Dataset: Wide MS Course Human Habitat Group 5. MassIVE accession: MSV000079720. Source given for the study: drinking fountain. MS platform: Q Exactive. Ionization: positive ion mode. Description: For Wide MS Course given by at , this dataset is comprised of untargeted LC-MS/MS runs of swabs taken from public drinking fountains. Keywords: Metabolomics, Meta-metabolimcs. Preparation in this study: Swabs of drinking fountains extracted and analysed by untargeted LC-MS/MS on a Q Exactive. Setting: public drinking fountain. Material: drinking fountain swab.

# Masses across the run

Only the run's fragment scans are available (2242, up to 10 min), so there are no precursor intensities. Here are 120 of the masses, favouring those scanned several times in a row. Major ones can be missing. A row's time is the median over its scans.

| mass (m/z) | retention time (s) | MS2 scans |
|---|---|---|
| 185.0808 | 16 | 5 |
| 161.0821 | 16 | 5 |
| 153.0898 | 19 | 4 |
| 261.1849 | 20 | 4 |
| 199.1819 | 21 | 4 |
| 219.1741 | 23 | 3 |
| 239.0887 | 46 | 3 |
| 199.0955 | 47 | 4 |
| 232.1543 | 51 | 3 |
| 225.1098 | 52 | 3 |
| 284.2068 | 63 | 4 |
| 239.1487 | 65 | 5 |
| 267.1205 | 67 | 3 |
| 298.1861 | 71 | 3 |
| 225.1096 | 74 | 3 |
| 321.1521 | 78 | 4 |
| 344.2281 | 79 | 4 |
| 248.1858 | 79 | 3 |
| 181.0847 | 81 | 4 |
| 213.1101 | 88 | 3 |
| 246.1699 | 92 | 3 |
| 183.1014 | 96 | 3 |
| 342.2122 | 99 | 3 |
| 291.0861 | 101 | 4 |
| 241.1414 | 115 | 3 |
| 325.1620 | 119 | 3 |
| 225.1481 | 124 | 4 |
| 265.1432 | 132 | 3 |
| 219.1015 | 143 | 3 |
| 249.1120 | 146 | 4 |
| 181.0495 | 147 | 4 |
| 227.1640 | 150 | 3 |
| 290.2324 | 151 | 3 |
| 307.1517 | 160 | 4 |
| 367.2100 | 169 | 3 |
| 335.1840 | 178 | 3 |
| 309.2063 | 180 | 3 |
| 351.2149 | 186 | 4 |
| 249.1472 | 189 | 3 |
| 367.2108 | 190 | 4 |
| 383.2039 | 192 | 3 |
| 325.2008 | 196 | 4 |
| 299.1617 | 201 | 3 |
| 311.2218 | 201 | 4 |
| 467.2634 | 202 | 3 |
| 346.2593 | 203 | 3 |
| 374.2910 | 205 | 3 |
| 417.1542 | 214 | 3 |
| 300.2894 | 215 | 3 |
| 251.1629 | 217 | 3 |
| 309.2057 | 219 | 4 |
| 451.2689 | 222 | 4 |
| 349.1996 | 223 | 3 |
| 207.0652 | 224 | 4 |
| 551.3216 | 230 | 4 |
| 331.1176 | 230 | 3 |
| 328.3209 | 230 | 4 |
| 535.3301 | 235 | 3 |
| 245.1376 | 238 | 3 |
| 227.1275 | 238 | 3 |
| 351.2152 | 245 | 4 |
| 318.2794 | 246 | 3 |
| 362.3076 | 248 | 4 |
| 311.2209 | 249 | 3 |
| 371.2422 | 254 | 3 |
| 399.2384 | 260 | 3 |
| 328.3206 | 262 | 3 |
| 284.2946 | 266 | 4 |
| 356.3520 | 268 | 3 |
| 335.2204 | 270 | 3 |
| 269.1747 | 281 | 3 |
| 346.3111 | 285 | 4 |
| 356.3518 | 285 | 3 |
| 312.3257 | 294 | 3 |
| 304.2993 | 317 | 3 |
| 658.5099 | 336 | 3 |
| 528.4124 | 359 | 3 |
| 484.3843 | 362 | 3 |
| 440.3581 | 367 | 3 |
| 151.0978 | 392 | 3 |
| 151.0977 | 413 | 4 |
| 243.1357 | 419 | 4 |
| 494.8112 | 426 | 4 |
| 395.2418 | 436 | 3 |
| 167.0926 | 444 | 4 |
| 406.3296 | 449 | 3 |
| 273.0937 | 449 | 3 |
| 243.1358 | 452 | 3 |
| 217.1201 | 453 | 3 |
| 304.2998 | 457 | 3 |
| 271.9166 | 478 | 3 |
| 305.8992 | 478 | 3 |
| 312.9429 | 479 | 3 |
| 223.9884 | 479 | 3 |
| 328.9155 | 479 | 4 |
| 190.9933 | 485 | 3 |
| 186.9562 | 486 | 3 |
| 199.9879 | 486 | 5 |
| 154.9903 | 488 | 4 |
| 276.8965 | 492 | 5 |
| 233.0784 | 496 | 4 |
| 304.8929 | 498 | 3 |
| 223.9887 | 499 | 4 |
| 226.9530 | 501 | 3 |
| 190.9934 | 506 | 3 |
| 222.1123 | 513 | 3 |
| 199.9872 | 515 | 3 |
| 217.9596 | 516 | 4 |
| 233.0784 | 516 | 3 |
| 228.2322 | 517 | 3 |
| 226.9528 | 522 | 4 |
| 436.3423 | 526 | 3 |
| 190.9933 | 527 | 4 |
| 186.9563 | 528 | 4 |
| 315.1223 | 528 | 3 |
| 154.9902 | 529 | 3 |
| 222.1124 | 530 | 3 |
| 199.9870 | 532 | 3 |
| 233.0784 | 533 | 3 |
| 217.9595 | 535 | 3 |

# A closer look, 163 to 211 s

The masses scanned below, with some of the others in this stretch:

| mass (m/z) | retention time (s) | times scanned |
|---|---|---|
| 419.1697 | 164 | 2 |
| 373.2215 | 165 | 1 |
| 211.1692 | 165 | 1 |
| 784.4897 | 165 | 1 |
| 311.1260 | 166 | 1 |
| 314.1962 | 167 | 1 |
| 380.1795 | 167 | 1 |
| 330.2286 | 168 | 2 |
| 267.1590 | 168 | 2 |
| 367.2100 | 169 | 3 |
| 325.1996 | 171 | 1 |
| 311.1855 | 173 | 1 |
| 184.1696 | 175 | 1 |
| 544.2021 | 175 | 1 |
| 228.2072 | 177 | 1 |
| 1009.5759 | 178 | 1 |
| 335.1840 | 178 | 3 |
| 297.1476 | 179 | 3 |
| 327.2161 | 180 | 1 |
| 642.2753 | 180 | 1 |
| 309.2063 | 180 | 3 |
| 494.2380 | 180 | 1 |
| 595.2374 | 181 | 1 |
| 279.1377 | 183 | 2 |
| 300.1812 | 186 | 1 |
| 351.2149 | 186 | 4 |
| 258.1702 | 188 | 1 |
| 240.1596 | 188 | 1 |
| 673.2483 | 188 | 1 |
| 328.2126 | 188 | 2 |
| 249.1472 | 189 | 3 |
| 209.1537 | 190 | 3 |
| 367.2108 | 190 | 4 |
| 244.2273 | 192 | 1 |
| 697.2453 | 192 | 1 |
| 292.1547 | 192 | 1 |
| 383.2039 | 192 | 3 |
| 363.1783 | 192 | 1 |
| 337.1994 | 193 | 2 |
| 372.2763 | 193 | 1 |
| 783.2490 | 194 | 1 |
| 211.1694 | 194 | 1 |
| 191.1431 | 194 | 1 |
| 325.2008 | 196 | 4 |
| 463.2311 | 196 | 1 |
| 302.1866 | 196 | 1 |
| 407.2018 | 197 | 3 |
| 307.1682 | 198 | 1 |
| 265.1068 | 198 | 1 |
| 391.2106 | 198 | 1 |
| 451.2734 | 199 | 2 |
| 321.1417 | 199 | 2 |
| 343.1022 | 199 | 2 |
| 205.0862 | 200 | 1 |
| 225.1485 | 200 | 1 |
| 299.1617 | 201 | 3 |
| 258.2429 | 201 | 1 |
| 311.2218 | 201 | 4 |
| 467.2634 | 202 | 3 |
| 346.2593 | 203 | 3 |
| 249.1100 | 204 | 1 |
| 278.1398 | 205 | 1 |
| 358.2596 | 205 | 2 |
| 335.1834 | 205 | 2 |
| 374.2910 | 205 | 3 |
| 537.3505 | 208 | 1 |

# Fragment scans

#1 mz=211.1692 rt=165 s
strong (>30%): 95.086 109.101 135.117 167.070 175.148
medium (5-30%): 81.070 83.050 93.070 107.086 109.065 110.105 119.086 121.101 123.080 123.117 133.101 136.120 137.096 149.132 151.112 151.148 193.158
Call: C13H23O2+; most likely C13H22O2 as [M+H]+. No structure assigned.
Annotated peaks: m/z 193.158 C13H21O+ (H2O lost) | m/z 175.148 C13H19+ (2 H2O lost) | m/z 151.148 C11H19+ (C2H4O2 lost) | m/z 151.112 C10H15O+ (C3H8O lost) | m/z 149.132 C11H17+ (C2H6O2 lost) | m/z 137.096 C9H13O+ (C4H10O lost) | m/z 135.117 C10H15+ (C3H8O2 lost) | m/z 133.101 C10H13+ | m/z 123.117 C9H15+ (C4H8O2 lost) | m/z 123.080 C8H11O+ (C5H12O lost) | m/z 121.101 C9H13+ (C4H10O2 lost) | m/z 109.101 C8H13+ | m/z 109.065 C7H9O+ | m/z 107.086 C8H11+ | m/z 95.086 C7H11+ | m/z 93.070 C7H9+ | m/z 83.050 C5H7O+ | m/z 81.070 C6H9+

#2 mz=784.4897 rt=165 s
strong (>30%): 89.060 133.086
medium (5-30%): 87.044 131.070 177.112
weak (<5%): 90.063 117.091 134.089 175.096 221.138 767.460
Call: Likely HO-PEG17-OH, OCCOCCOCCOCCOCCOCCOCCOCCOCCOCCOCCOCCOCCOCCOCCOCCOCCO (C34H70O18, [M+NH4]+). Likely class: Organooxygen compounds.
Annotated peaks: m/z 177.112 C8H17O4+ from *CCOCCOCCOCCO | m/z 133.086 C6H13O3+ from *CCOCCOCCO | m/z 131.070 C6H11O3+ | m/z 89.060 C4H9O2+ from *CCOCCO | m/z 87.044 C4H7O2+
Possible structures for C34H70O18 [M+NH4]+ (probability): HO-PEG17-OH, OCCOCCOCCOCCOCCOCCOCCOCCOCCOCCOCCOCCOCCOCCOCCOCCOCCO 0.87 | not listed 0.13

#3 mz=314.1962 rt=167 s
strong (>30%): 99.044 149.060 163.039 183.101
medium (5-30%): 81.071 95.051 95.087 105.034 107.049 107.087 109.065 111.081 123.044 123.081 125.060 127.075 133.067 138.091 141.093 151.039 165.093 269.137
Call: Ion formula probably C16H28NO5+.
Annotated peaks: m/z 269.137 C14H21O5+ (C2H7N lost) | m/z 183.101 C10H15O3+ | m/z 163.039 C9H7O3+ | m/z 151.039 C8H7O3+ | m/z 149.060 C9H9O2+ | m/z 138.091 C8H12NO+ | m/z 127.075 C7H11O2+ | m/z 125.060 C7H9O2+ | m/z 123.081 C8H11O+ | m/z 123.044 C7H7O2+ | m/z 111.081 C7H11O+ | m/z 109.065 C7H9O+ | m/z 107.049 C7H7O+ | m/z 105.034 C7H5O+ | m/z 99.044 C5H7O2+

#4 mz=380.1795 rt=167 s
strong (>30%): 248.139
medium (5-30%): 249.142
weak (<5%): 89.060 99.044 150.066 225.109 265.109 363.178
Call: Likely CCCCCC(=O)Cc1cnc2ccn(C3OC(CO)C(O)C3O)c(=O)n12 (C18H25N3O6, [M+H]+). Likely class: Pyrimidine nucleosides.
Annotated peaks: m/z 248.139 C13H18N3O2+ from *n1ccc2ncc(CC(=O)CCCCC)n2c1=O | m/z 150.066 C7H8N3O+
Possible structures for C18H25N3O6 [M+H]+ (probability): CCCCCC(=O)Cc1cnc2ccn(C3OC(CO)C(O)C3O)c(=O)n12 0.74 | not listed 0.26

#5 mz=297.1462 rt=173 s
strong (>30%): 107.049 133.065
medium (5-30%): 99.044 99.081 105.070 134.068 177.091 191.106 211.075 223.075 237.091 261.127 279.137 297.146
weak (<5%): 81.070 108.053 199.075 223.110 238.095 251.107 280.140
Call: Tentative formulas, best first: C12H26O6P+, score 0.77. If right, neutral C12H25O6P, [M+H]+. Assuming C12H26O6P+: assigned ions: 191.106 C12H15O2+, 177.091 C11H13O2+, 133.065 C9H9O+, 107.049 C7H7O+, 105.070 C8H9+, 99.081 C6H11O+, 99.044 C5H7O2+.

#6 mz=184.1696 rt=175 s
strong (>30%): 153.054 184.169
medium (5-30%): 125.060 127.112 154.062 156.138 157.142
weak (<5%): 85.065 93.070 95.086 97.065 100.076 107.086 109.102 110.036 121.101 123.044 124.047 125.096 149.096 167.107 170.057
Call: Ion formula probably C11H22NO+.

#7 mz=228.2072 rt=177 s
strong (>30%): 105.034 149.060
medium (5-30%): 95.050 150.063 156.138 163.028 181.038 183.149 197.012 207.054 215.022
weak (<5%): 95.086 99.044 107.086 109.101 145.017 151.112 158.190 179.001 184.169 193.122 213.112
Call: Ion formula probably C12H26N3O+. This spectrum alone may not be enough to confirm it. Some main peaks are unassigned, so the spectrum may be mixed.

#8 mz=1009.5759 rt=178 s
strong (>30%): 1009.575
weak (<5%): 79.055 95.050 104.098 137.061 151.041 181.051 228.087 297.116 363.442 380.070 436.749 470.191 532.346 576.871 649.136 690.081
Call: Ion formula probably C44H90NaO23+. Another ion of the same compound would help confirm this.

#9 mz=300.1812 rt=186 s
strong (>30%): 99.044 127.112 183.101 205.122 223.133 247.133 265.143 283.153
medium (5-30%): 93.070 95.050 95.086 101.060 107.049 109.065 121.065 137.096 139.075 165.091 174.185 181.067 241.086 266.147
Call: C15H26NO5+; most likely C15H22O5 as [M+NH4]+. No structure assigned.
Annotated peaks: m/z 283.153 C15H23O5+ (NH3 lost) | m/z 265.143 C15H21O4+ (H2O + NH3 lost) | m/z 247.133 C15H19O3+ (2 H2O + NH3 lost) | m/z 223.133 C13H19O3+ (C2H7NO2 lost) | m/z 205.122 C13H17O2+ | m/z 183.101 C10H15O3+ | m/z 165.091 C10H13O2+ | m/z 139.075 C8H11O2+ | m/z 137.096 C9H13O+ | m/z 127.112 C8H15O+ | m/z 121.065 C8H9O+ | m/z 109.065 C7H9O+ | m/z 107.049 C7H7O+ | m/z 101.060 C5H9O2+ | m/z 99.044 C5H7O2+ | m/z 95.086 C7H11+ | m/z 95.050 C6H7O+ | m/z 93.070 C7H9+

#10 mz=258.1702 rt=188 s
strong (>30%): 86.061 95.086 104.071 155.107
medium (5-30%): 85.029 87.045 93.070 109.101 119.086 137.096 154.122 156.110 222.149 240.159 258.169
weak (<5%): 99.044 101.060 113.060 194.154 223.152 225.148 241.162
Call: C13H24NO4+; most likely C13H23NO4 as [M+H]+. No structure assigned.
Annotated peaks: m/z 258.169 C13H24NO4+ precursor | m/z 240.159 C13H22NO3+ (H2O lost) | m/z 222.149 C13H20NO2+ (2 H2O lost) | m/z 155.107 C9H15O2+ | m/z 154.122 C9H16NO+ | m/z 137.096 C9H13O+ | m/z 119.086 C9H11+ | m/z 113.060 C6H9O2+ | m/z 109.101 C8H13+ | m/z 104.071 C4H10NO2+ | m/z 95.086 C7H11+ | m/z 93.070 C7H9+ | m/z 87.045 C4H7O2+ | m/z 86.061 C4H8NO+ | m/z 85.029 C4H5O2+

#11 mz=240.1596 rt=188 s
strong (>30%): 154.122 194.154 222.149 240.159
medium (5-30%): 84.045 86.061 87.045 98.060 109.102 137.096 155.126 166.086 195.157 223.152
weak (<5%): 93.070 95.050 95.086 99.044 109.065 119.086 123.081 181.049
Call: Comes out with scan 10, and together they fit one molecule, C13H23NO4, as [M+H]+ there and [M+H-H2O]+ here. That would make the ion C13H22NO3+.
Annotated peaks: m/z 240.159 C13H22NO3+ precursor | m/z 222.149 C13H20NO2+ (H2O lost) | m/z 194.154 C12H20NO+ (CH2O2 lost) | m/z 166.086 C9H12NO2+ (C4H10O lost) | m/z 154.122 C9H16NO+ (C4H6O2 lost) | m/z 137.096 C9H13O+ | m/z 109.102 C8H13+ | m/z 99.044 C5H7O2+ | m/z 98.060 C5H8NO+ | m/z 95.086 C7H11+ | m/z 87.045 C4H7O2+ | m/z 86.061 C4H8NO+ | m/z 84.045 C4H6NO+

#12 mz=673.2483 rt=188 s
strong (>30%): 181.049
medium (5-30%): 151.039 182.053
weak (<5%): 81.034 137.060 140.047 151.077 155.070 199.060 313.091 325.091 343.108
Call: Ion formula C34H41O14+; adduct and structure open.
Annotated peaks: m/z 199.060 C9H11O5+ | m/z 181.049 C9H9O4+ | m/z 151.039 C8H7O3+ | m/z 137.060 C8H9O2+

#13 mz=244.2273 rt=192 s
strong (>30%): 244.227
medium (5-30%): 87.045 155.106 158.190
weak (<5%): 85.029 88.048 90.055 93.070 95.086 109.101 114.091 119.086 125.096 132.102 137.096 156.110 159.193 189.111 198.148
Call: Ion formula C14H30NO2+; adduct and structure open.
Annotated peaks: m/z 244.227 C14H30NO2+ precursor | m/z 158.190 C10H24N+ (C4H6O2 lost) | m/z 132.102 C6H14NO2+ | m/z 119.086 C9H11+ | m/z 109.101 C8H13+ | m/z 95.086 C7H11+ | m/z 93.070 C7H9+ | m/z 90.055 C3H8NO2+ | m/z 87.045 C4H7O2+

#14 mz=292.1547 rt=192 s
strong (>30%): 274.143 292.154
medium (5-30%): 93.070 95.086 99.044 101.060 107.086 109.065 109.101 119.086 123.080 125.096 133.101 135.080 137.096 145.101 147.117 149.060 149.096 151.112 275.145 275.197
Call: Ion formula probably C16H22NO4+.
Annotated peaks: m/z 292.154 C16H22NO4+ precursor | m/z 274.143 C16H20NO3+ (H2O lost) | m/z 151.112 C10H15O+ | m/z 149.096 C10H13O+ | m/z 149.060 C9H9O2+ | m/z 147.117 C11H15+ | m/z 145.101 C11H13+ | m/z 137.096 C9H13O+ | m/z 135.080 C9H11O+ | m/z 133.101 C10H13+ | m/z 125.096 C8H13O+ | m/z 123.080 C8H11O+ | m/z 119.086 C9H11+ | m/z 109.101 C8H13+ | m/z 109.065 C7H9O+ | m/z 107.086 C8H11+ | m/z 101.060 C5H9O2+ | m/z 99.044 C5H7O2+ | m/z 95.086 C7H11+ | m/z 93.070 C7H9+

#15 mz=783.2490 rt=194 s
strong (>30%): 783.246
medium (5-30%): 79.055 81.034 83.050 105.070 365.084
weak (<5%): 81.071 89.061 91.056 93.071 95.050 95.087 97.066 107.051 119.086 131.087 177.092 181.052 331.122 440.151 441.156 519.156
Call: C37H44NaO17+; most likely C37H44O17 as [M+Na]+. No structure assigned.
Annotated peaks: m/z 783.246 C37H44NaO17+ precursor | m/z 519.156 C18H31O17+ | m/z 441.156 C15H30NaO13+ | m/z 365.084 C15H18NaO9+ | m/z 119.086 C9H11+ | m/z 105.070 C8H9+ | m/z 97.066 C6H9O+ | m/z 95.050 C6H7O+ | m/z 83.050 C5H7O+ | m/z 81.034 C5H5O+ | m/z 79.055 C6H7+
Possible structures for C37H44O17 [M+Na]+ (probability): COc1cc(C(=O)OCC2OC(Oc3c(OC)cc(C4OCC5C(c6cc(OC)c(O)c(OC)c6)OCC45)cc3OC)C(O)C(O)C2O)cc(OC)c1O (in silico) 0.18 | not listed 0.82

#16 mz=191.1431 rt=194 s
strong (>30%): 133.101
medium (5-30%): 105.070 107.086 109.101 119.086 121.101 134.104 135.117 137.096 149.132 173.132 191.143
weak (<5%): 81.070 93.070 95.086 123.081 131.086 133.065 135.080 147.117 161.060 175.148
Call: Ion formula C13H19O+; adduct and structure open.
Annotated peaks: m/z 191.143 C13H19O+ precursor | m/z 173.132 C13H17+ (H2O lost) | m/z 149.132 C11H17+ (C2H2O lost) | m/z 137.096 C9H13O+ (C4H6 lost) | m/z 135.117 C10H15+ (C3H4O lost) | m/z 133.101 C10H13+ (C3H6O lost) | m/z 121.101 C9H13+ (C4H6O lost) | m/z 119.086 C9H11+ (C4H8O lost) | m/z 109.101 C8H13+ (C5H6O lost) | m/z 107.086 C8H11+ (C5H8O lost) | m/z 105.070 C8H9+ (C5H10O lost)
Possible structures (probability): CC1=CC(=O)CC(C)(C)C1C=CC(C)O as [M+H-H2O]+ 0.04 | 4-(2,6,6-Trimethylcyclohexa-1,3-dienyl)but-3-en-2-one, CC(=O)C=CC1=C(C)C=CCC1(C)C as [M+H]+ 0.04 | CC(=O)C=CC1C(C)=CCC(O)C1(C)C as [M+H-H2O]+ 0.04 | Megastigmatrienone, C=CC=CC1C(C)=CC(=O)CC1(C)C as [M+H]+ 0.03 | not listed 0.85

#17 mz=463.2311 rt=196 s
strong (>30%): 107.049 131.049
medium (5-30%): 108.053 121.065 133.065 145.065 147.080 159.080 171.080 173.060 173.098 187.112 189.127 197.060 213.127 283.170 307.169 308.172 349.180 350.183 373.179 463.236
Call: Putatively 2-[1,7-bis(4-hydroxyphenyl)heptan-3-yloxy]-6-(hydroxymethyl)oxane-3,4,5-triol (C25H34O8, [M+H]+): OCC1OC(OC(CCCCc2ccc(O)cc2)CCc2ccc(O)cc2)C(O)C(O)C1O A positional isomer or stereoisomer could give the same spectrum. Compound class: Phenylpropanoids and polyketides / Diarylheptanoids.
Annotated peaks: m/z 463.236 C25H35O8+ precursor | m/z 373.179 C25H25O3+ | m/z 349.180 C23H25O3+ | m/z 283.170 C19H23O2+ | m/z 213.127 C15H17O+ | m/z 197.060 C13H9O2+ | m/z 189.127 C13H17O+ | m/z 187.112 C13H15O+ | m/z 173.060 C11H9O2+ | m/z 171.080 C12H11O+ | m/z 159.080 C11H11O+ | m/z 147.080 C10H11O+ | m/z 145.065 C10H9O+ | m/z 133.065 C9H9O+ | m/z 131.049 C9H7O+ | m/z 121.065 C8H9O+ | m/z 107.049 C7H7O+

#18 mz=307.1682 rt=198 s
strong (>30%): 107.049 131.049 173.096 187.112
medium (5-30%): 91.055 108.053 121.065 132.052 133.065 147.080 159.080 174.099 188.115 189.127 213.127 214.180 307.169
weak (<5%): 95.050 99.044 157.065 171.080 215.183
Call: Ion formula C21H23O2+; adduct and structure open.
Annotated peaks: m/z 307.169 C21H23O2+ precursor | m/z 213.127 C15H17O+ (C6H6O lost) | m/z 189.127 C13H17O+ | m/z 187.112 C13H15O+ | m/z 173.096 C12H13O+ | m/z 159.080 C11H11O+ | m/z 147.080 C10H11O+ | m/z 133.065 C9H9O+ | m/z 131.049 C9H7O+ | m/z 121.065 C8H9O+ | m/z 107.049 C7H7O+ | m/z 91.055 C7H7+

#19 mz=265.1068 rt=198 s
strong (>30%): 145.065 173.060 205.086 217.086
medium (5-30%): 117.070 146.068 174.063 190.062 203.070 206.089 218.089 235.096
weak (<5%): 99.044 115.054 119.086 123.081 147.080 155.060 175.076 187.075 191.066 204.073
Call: Ion formula C14H17O5+; adduct and structure open.
Annotated peaks: m/z 235.096 C13H15O4+ (CH2O lost) | m/z 217.086 C13H13O3+ (CH4O2 lost) | m/z 205.086 C12H13O3+ (C2H4O2 lost) | m/z 203.070 C12H11O3+ (C2H6O2 lost) | m/z 190.062 C11H10O3+• | m/z 173.060 C11H9O2+ (C3H8O3 lost) | m/z 145.065 C10H9O+ | m/z 117.070 C9H9+

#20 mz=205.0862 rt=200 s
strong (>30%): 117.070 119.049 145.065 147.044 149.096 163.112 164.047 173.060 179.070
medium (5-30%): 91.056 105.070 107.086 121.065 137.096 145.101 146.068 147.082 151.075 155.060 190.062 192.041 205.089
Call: Ion formula C12H13O3+; adduct and structure open.
Annotated peaks: m/z 190.062 C11H10O3+• | m/z 179.070 C10H11O3+ (C2H2 lost) | m/z 173.060 C11H9O2+ (CH4O lost) | m/z 164.047 C9H8O3+• | m/z 151.075 C9H11O2+ (C3H2O lost) | m/z 149.096 C10H13O+ (C2O2 lost) | m/z 147.044 C9H7O2+ (C3H6O lost) | m/z 145.065 C10H9O+ (C2H4O2 lost) | m/z 121.065 C8H9O+ (C4H4O2 lost) | m/z 119.049 C8H7O+ (C4H6O2 lost) | m/z 117.070 C9H9+ (C3H4O3 lost) | m/z 107.086 C8H11+ (C4H2O3 lost) | m/z 105.070 C8H9+

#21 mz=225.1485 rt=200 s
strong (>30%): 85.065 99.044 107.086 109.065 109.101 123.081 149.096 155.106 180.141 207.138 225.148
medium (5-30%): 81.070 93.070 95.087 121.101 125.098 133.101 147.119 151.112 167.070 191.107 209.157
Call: Ion formula C13H21O3+; adduct and structure open.
Annotated peaks: m/z 225.148 C13H21O3+ precursor | m/z 207.138 C13H19O2+ (H2O lost) | m/z 191.107 C12H15O2+ | m/z 167.070 C9H11O3+ (C4H10 lost) | m/z 155.106 C9H15O2+ (C4H6O lost) | m/z 151.112 C10H15O+ (C3H6O2 lost) | m/z 149.096 C10H13O+ (C3H8O2 lost) | m/z 133.101 C10H13+ (C3H8O3 lost) | m/z 123.081 C8H11O+ | m/z 121.101 C9H13+ | m/z 109.101 C8H13+ | m/z 109.065 C7H9O+ | m/z 107.086 C8H11+ | m/z 99.044 C5H7O2+ | m/z 93.070 C7H9+ | m/z 85.065 C5H9O+ | m/z 81.070 C6H9+

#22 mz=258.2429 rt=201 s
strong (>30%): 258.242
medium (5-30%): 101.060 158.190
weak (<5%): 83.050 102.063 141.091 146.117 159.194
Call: C15H32NO2+; most likely C15H32NO2 as [M]+. No structure assigned.
Annotated peaks: m/z 258.242 C15H32NO2+ precursor | m/z 158.190 C10H24N+ | m/z 146.117 C7H16NO2+ | m/z 141.091 C8H13O2+ | m/z 101.060 C5H9O2+ | m/z 83.050 C5H7O+
Possible structures for C15H32NO2 [M]+ (probability): CCCCCCCC[N+](C)(C)CCCCC(=O)O (in silico) 0.20 | not listed 0.80

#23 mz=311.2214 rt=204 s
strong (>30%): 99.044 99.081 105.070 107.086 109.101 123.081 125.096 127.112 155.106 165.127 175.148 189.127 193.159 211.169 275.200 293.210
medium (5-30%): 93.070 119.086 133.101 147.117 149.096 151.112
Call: Ion formula C18H31O4+; adduct and structure open.
Annotated peaks: m/z 293.210 C18H29O3+ (H2O lost) | m/z 275.200 C18H27O2+ (2 H2O lost) | m/z 211.169 C13H23O2+ | m/z 193.159 C13H21O+ | m/z 175.148 C13H19+ | m/z 165.127 C11H17O+ | m/z 155.106 C9H15O2+ | m/z 151.112 C10H15O+ | m/z 149.096 C10H13O+ | m/z 147.117 C11H15+ | m/z 133.101 C10H13+ | m/z 127.112 C8H15O+ | m/z 125.096 C8H13O+ | m/z 123.081 C8H11O+ | m/z 119.086 C9H11+ | m/z 109.101 C8H13+ | m/z 107.086 C8H11+ | m/z 105.070 C8H9+ | m/z 99.081 C6H11O+ | m/z 99.044 C5H7O2+ | m/z 93.070 C7H9+

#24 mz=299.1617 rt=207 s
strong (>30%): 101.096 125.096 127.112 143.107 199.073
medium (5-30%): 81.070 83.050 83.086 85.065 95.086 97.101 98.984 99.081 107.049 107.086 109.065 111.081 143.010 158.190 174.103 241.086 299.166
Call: Likely Bis(2-butoxyethyl) hydrogen phosphate, CCCCOCCOP(=O)(O)OCCOCCCC (C12H27O6P, [M+H]+). Likely class: Organic phosphoric acids and derivatives. This scan alone may not settle the call.
Annotated peaks: m/z 199.073 C6H16O5P+ from *OP(=O)(O)OCCOCCCC | m/z 143.107 C8H15O2+ | m/z 143.010 C2H8O5P+ | m/z 127.112 C8H15O+ | m/z 125.096 C8H13O+ | m/z 111.081 C7H11O+ | m/z 109.065 C7H9O+ | m/z 107.086 C8H11+ | m/z 107.049 C7H7O+ | m/z 101.096 C6H13O+ from *CCOCCCC | m/z 99.081 C6H11O+ | m/z 98.984 H4O4P+ | m/z 97.101 C7H13+ | m/z 95.086 C7H11+ | m/z 85.065 C5H9O+ | m/z 83.086 C6H11+ | m/z 83.050 C5H7O+ | m/z 81.070 C6H9+
Possible structures for C12H27O6P [M+H]+ (probability): Bis(2-butoxyethyl) hydrogen phosphate, CCCCOCCOP(=O)(O)OCCOCCCC 0.71 | not listed 0.29

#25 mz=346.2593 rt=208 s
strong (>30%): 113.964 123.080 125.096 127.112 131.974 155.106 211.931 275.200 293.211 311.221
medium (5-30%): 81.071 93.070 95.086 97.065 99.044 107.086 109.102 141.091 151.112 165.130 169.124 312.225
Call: C18H36NO5+; most likely C18H32O5 as [M+NH4]+. No structure assigned.
Annotated peaks: m/z 311.221 C18H31O4+ (H2O + NH3 lost) | m/z 293.211 C18H29O3+ (2 H2O + NH3 lost) | m/z 275.200 C18H27O2+ | m/z 155.106 C9H15O2+ | m/z 151.112 C10H15O+ | m/z 141.091 C8H13O2+ | m/z 127.112 C8H15O+ | m/z 125.096 C8H13O+ | m/z 123.080 C8H11O+ | m/z 109.102 C8H13+ | m/z 107.086 C8H11+ | m/z 99.044 C5H7O2+ | m/z 97.065 C6H9O+ | m/z 95.086 C7H11+ | m/z 93.070 C7H9+

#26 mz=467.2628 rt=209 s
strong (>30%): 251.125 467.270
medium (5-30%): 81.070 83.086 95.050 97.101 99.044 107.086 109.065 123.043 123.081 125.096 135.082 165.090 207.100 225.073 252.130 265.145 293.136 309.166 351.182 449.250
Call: By mass alone: 125.096 C8H13O+, 123.081 C8H11O+, 109.065 C7H9O+, 107.086 C8H11+, 99.044 C5H7O2+, 97.101 C7H13+, 95.050 C6H7O+, 83.086 C6H11+, 81.070 C6H9+.

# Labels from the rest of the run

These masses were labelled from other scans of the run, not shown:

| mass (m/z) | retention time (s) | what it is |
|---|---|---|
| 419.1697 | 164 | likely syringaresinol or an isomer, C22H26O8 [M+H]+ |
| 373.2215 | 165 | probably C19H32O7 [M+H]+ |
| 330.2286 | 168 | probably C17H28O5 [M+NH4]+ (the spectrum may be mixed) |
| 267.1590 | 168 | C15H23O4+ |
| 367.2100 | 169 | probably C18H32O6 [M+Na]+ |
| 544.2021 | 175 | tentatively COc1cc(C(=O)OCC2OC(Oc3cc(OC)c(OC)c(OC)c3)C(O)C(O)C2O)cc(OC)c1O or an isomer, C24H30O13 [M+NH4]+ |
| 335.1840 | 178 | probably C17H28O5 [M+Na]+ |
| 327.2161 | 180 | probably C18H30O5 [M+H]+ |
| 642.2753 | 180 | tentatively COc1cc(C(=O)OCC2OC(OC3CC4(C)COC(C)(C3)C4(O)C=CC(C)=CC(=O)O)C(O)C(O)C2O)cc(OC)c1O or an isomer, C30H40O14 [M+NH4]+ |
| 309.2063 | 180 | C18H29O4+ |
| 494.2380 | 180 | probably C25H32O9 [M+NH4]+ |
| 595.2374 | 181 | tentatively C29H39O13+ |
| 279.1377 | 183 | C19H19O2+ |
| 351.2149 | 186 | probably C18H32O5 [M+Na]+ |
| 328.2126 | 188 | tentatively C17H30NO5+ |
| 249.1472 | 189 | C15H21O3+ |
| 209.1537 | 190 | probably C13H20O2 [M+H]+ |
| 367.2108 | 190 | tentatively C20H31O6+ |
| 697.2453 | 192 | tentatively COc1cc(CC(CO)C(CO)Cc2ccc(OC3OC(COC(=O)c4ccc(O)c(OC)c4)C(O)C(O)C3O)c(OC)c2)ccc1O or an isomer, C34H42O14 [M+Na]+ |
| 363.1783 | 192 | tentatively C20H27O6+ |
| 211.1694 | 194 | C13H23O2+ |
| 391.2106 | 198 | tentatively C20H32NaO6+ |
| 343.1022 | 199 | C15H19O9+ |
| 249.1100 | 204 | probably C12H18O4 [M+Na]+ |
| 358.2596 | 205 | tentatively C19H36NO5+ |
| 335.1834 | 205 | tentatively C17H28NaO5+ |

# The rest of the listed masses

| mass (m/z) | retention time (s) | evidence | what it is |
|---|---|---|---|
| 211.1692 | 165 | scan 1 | probably C13H22O2 [M+H]+ |
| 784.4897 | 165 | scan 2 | likely HO-PEG17-OH, C34H70O18 [M+NH4]+, usually a lab contaminant |
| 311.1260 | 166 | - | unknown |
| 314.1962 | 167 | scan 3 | tentatively C16H28NO5+ |
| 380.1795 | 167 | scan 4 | likely CCCCCC(=O)Cc1cnc2ccn(C3OC(CO)C(O)C3O)c(=O)n12, C18H25N3O6 [M+H]+ |
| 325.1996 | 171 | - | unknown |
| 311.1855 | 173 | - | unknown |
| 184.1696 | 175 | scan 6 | tentatively C11H22NO+ |
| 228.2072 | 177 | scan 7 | tentatively C12H26N3O+ (the spectrum may be mixed) |
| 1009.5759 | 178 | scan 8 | tentatively C44H90NaO23+ |
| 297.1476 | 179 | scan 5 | unknown |
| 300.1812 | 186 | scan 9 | probably C15H22O5 [M+NH4]+ |
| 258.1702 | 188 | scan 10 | probably C13H23NO4 [M+H]+ |
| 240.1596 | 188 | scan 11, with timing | probably [M+H-H2O]+ of the molecule that gives 258.1702 (C13H23NO4) |
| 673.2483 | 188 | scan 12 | C34H41O14+ |
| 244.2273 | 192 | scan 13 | C14H30NO2+ |
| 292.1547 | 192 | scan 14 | tentatively C16H22NO4+ |
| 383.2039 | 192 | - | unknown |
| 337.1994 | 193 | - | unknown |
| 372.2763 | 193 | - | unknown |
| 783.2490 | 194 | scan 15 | probably C37H44O17 [M+Na]+ |
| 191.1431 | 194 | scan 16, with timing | probably [M+H-H2O]+ of the molecule that gives 209.1537 (C13H20O2) |
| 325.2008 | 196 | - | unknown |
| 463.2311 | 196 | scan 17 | putatively 2-[1,7-bis(4-hydroxyphenyl)heptan-3-yloxy]-6-(hydroxymethyl)oxane-3,4,5-triol or an isomer, C25H34O8 [M+H]+ |
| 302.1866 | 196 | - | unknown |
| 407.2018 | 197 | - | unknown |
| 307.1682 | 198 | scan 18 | C21H23O2+ |
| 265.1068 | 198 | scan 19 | C14H17O5+ |
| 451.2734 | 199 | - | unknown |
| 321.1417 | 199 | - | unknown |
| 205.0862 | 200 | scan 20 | C12H13O3+ |
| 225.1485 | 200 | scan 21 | C13H21O3+ |
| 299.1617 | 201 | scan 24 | likely Bis(2-butoxyethyl) hydrogen phosphate, C12H27O6P [M+H]+, usually a lab contaminant |
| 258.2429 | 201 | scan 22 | probably C15H32NO2 [M]+ |
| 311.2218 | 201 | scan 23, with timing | probably [M+H-H2O]+ of the molecule that gives 346.2593 (C18H32O5) |
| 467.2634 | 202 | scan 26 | unknown |
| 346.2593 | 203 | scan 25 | probably C18H32O5 [M+NH4]+ |
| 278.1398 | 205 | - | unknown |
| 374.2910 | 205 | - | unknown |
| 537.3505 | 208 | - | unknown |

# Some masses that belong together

- At 188 s, 2 masses probably come from one molecule, C13H23NO4: 258.1702 [M+H]+ and 240.1596 [M+H-H2O]+.
- At 190 s, 2 masses probably come from one molecule, C13H20O2: 209.1537 [M+H]+ and 191.1431 [M+H-H2O]+.
- At 203 s, 2 masses probably come from one molecule, C18H32O5: 346.2593 [M+NH4]+ and 311.2218 [M+H-H2O]+.